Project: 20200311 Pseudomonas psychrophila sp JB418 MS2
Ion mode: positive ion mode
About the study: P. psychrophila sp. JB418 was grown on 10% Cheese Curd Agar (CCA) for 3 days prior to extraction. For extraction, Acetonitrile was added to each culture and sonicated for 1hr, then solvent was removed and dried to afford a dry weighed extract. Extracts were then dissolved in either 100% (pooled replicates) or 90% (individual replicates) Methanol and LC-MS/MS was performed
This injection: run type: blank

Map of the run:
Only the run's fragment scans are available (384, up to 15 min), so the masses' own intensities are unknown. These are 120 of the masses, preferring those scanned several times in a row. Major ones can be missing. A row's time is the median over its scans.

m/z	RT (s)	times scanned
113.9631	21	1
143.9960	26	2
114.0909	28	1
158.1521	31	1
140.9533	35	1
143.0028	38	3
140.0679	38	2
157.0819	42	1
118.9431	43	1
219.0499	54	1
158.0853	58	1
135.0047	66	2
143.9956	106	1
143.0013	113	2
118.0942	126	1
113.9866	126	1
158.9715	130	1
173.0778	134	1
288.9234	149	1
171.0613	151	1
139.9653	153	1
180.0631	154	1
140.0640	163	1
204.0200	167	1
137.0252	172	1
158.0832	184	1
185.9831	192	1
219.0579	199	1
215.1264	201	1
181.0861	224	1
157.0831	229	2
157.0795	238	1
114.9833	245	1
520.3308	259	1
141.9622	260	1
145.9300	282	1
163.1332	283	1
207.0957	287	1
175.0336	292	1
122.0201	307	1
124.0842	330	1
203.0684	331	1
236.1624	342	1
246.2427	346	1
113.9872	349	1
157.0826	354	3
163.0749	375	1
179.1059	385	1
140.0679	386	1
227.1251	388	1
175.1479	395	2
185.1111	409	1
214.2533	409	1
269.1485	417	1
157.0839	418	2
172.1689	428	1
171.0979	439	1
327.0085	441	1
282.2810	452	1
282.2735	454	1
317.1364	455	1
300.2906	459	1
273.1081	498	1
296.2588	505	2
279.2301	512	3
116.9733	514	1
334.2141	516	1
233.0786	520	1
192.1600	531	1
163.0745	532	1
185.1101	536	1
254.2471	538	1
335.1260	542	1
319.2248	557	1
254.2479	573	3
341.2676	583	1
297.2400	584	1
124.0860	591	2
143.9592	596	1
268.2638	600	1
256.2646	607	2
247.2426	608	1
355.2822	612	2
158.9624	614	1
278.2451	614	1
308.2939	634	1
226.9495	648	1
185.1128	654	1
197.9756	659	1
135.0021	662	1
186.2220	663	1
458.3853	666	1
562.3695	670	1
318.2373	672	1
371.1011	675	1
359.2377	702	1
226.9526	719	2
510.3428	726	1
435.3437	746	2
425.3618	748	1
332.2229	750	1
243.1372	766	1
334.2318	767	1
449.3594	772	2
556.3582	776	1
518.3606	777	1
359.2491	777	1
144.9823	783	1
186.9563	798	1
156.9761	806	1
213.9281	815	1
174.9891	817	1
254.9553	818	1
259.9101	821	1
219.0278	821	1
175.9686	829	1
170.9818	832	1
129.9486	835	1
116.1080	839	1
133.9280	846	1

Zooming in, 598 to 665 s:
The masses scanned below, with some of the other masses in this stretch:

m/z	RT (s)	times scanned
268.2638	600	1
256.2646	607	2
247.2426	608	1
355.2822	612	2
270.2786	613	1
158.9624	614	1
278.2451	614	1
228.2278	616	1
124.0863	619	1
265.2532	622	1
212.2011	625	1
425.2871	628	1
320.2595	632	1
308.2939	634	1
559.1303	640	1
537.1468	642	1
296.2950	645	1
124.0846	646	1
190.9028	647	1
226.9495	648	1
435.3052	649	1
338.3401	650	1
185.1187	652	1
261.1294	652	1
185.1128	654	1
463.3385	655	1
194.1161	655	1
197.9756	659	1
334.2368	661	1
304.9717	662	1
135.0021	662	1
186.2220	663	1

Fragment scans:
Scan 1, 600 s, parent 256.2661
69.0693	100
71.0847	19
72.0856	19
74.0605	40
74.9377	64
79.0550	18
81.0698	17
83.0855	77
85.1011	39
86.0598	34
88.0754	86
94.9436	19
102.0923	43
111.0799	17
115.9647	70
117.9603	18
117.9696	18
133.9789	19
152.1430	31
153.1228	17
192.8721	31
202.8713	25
Unknown.

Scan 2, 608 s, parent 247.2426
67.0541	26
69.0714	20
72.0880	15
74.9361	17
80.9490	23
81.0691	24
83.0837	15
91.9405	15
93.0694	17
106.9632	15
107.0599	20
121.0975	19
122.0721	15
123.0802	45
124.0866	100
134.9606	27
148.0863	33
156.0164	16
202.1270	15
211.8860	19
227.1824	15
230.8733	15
No annotation.

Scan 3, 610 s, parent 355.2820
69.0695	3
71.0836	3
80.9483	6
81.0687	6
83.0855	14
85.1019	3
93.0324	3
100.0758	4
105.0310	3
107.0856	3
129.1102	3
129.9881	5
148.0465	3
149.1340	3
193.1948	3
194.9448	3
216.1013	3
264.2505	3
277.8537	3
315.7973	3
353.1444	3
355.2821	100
Not annotated.

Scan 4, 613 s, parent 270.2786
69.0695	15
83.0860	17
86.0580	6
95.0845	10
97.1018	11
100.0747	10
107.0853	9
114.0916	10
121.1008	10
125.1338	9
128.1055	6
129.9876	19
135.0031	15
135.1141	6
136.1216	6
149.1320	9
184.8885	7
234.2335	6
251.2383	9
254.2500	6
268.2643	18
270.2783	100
Tentative composition C17H36NO+.

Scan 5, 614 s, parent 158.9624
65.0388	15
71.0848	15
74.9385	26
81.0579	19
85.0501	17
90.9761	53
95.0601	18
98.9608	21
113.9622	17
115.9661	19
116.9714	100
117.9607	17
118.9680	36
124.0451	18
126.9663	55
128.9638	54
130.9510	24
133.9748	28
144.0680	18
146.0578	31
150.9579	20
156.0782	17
Not annotated.

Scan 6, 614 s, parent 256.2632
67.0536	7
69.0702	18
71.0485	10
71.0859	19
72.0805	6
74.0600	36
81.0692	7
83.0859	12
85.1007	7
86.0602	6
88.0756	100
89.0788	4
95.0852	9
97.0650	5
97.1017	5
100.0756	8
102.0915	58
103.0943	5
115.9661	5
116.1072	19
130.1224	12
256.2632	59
C16H33NO, seen as [M+H]+. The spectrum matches Palmitamide, O=C(N)CCCCCCCCCCCCCCC (MSI level 2). Chain isomers are possible. Compound class: Fatty Acyls.
Peak assignments: 256.2632: precursor; 130.1224: C7H16NO+ (loss of C9H18); 116.1072: C6H14NO+ (loss of C10H20); 102.0915: C5H12NO+ (loss of C11H22); 100.0756: C5H10NO+ (loss of C11H24); 97.1017: C7H13+ (loss of C9H21NO); 88.0756: C4H10NO+ (loss of C12H24); 86.0602: C4H8NO+ (loss of C12H26); 85.1007: C6H13+ (loss of C10H21NO); 83.0859: C6H11+ (loss of C10H23NO); 81.0692: C6H9+; 74.0600: C3H8NO+ (loss of C13H26); 71.0859: C5H11+ (loss of C11H23NO); 71.0485: C4H7O+ (loss of C12H27N); 69.0702: C5H9+ (loss of C11H25NO)

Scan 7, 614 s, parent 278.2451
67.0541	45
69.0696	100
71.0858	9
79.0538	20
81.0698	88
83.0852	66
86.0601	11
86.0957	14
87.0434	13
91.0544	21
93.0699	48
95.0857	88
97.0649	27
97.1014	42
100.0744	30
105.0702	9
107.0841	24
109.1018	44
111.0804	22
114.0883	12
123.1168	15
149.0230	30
[M+Na]+ of C16H33NO; probably Palmitamide, CCCCCCCCCCCCCCCC(N)=O or a near isomer. Likely class: Fatty Acyls. This ion alone may not settle the call.
Peak assignments: 123.1168: C9H15+; 111.0804: C7H11O+; 109.1018: C8H13+; 97.1014: C7H13+ (loss of C9H20NNaO); 97.0649: C6H9O+; 95.0857: C7H11+; 93.0699: C7H9+; 86.0957: C5H12N+ (loss of C11H21NaO); 86.0601: C4H8NO+ (loss of C12H25Na); 83.0852: C6H11+ (loss of C10H22NNaO); 81.0698: C6H9+; 79.0538: C6H7+; 71.0858: C5H11+; 69.0696: C5H9+; 67.0541: C5H7+

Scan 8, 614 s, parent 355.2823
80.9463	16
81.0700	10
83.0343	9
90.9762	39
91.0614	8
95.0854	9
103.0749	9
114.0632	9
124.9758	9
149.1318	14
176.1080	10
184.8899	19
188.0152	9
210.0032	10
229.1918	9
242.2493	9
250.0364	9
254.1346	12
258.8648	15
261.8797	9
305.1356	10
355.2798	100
Unknown.

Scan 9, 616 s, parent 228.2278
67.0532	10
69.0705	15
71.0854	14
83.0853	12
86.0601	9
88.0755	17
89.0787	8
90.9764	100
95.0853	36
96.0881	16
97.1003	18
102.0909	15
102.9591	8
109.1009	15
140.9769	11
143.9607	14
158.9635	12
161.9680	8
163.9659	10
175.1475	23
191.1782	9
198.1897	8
Unknown.

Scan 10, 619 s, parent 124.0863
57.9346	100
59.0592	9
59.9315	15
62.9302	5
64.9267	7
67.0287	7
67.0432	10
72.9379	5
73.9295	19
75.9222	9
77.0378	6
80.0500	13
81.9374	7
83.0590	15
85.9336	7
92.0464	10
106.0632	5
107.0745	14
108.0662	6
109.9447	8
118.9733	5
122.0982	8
Tentative composition C6H10N3+. The call may need more than this one scan. Some main peaks are unassigned, so the spectrum may be mixed.

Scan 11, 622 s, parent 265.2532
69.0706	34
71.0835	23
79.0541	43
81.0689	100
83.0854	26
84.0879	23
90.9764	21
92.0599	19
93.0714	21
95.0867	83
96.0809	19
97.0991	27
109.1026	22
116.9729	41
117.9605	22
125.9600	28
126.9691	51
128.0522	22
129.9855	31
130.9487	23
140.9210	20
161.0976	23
The ion is C18H33O+. Some main peaks are unassigned, so the spectrum may be mixed.

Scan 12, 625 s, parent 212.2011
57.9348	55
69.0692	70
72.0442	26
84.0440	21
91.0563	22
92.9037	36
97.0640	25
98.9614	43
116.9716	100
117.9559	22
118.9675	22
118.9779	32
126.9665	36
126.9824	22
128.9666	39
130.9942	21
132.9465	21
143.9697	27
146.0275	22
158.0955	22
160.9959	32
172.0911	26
Tentative composition C13H26NO+. Some main peaks are unassigned, so the spectrum may be mixed.

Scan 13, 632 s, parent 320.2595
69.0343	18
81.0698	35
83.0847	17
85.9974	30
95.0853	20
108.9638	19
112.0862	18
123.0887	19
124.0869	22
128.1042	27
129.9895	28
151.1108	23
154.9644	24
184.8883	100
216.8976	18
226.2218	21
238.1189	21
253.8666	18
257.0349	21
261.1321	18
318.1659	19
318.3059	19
Tentative composition C20H34NO2+. Some main peaks are unassigned, so the spectrum may be mixed.

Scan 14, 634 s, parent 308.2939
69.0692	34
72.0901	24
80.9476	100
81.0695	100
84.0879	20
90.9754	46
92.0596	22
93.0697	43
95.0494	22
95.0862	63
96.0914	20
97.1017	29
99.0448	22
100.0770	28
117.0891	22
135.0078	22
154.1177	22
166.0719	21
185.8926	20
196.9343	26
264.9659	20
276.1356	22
Unassigned.

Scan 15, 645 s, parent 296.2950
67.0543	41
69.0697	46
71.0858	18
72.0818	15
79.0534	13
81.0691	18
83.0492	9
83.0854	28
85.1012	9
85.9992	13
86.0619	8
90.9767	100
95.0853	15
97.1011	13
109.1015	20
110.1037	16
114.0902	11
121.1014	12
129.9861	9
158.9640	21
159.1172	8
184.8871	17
Tentative composition C19H38NO+. The call may need more than this one scan.
Peak assignments: 121.1014: C9H13+; 114.0902: C6H12NO+ (loss of C13H26); 109.1015: C8H13+ (loss of C11H25NO); 97.1011: C7H13+ (loss of C12H25NO); 95.0853: C7H11+; 85.1012: C6H13+; 83.0854: C6H11+; 83.0492: C5H7O+; 81.0691: C6H9+; 79.0534: C6H7+; 72.0818: C4H10N+; 71.0858: C5H11+; 69.0697: C5H9+; 67.0543: C5H7+

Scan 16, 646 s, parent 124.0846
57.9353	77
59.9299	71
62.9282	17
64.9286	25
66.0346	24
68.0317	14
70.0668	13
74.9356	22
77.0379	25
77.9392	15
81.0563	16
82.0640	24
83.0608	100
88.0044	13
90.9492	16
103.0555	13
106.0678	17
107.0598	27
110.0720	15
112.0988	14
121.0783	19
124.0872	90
Unknown.

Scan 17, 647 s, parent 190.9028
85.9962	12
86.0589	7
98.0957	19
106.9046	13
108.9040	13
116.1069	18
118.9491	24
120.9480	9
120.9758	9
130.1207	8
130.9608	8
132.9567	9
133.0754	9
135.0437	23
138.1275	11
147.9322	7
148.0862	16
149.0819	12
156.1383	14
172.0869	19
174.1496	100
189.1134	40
Not annotated.

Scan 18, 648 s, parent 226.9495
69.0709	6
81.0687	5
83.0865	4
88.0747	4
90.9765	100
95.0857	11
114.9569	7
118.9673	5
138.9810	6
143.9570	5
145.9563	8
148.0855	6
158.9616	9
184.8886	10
Unknown.

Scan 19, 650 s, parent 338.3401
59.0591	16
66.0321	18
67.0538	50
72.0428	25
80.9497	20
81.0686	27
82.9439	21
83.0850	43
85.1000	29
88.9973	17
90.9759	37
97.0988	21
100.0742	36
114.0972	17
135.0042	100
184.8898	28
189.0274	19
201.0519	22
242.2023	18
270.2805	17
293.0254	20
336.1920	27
Not annotated.

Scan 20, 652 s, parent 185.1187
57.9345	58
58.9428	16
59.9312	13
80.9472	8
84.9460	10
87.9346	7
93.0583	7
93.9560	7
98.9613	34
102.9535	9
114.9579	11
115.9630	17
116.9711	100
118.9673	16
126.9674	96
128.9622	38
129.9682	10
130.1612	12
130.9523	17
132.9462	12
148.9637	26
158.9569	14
Tentative composition C10H17O3+. The call may need more than this one scan. Some main peaks are unassigned, so the spectrum may be mixed.

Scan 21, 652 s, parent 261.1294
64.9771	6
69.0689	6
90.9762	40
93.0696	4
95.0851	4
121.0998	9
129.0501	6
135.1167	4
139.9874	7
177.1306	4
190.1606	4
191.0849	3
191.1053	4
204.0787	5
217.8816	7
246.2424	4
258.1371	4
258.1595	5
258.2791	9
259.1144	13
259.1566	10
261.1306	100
Unknown.

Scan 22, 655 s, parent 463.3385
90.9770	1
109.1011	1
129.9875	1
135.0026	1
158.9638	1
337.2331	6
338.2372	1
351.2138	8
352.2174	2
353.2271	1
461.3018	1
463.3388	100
Tentative formulas, best first: C23H47N2O7+ 0.17.

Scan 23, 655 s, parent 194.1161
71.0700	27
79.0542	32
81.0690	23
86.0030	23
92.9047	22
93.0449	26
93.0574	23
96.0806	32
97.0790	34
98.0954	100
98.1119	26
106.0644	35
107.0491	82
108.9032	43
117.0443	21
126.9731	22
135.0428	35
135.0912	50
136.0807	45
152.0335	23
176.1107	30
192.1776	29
Mass differences fit C3H9N to 135.0428.

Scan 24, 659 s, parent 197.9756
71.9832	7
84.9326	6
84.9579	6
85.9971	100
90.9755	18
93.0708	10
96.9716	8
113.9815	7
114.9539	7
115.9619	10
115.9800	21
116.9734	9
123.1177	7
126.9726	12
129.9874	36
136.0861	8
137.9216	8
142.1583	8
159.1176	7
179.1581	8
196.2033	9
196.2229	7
No confident match or formula.

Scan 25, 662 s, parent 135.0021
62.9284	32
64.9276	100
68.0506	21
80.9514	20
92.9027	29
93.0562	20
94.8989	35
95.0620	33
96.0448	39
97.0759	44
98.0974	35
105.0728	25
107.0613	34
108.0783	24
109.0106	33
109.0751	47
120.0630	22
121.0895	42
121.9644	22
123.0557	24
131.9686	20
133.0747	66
No annotation.

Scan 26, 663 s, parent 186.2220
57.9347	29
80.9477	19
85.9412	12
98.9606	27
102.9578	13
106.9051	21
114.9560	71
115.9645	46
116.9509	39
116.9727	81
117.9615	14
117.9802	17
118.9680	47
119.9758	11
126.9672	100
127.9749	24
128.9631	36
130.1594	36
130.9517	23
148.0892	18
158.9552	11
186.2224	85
Tentative composition C12H28N+. Some main peaks are unassigned, so the spectrum may be mixed.

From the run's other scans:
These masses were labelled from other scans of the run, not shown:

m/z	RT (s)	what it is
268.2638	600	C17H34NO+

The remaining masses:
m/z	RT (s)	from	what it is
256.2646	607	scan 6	putatively Palmitamide or an isomer, C16H33NO [M+H]+, usually a lab contaminant
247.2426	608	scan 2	unknown
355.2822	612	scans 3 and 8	unknown
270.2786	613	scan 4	tentatively C17H36NO+
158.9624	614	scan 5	unknown
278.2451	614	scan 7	likely Palmitamide or an isomer, C16H33NO [M+Na]+, usually a lab contaminant
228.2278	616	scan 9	unknown
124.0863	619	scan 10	tentatively C6H10N3+ (the spectrum may be mixed)
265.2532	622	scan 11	probably C18H33O+ (the spectrum may be mixed)
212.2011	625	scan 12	tentatively C13H26NO+ (the spectrum may be mixed)
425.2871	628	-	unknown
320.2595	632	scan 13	tentatively C20H34NO2+ (the spectrum may be mixed)
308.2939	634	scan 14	unknown
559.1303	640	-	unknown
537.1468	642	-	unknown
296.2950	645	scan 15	tentatively C19H38NO+
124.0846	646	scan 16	unknown
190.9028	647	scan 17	unknown
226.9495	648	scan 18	unknown
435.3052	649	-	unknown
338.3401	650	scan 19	unknown
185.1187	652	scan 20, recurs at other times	tentatively C10H17O3+ (the spectrum may be mixed) (perhaps background, or a peak's tail)
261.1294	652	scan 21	unknown
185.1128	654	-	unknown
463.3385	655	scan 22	unknown
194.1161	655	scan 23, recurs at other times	unknown (perhaps background, or a peak's tail)
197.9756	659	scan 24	unknown
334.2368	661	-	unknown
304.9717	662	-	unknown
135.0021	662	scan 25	unknown
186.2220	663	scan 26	tentatively C12H28N+ (the spectrum may be mixed)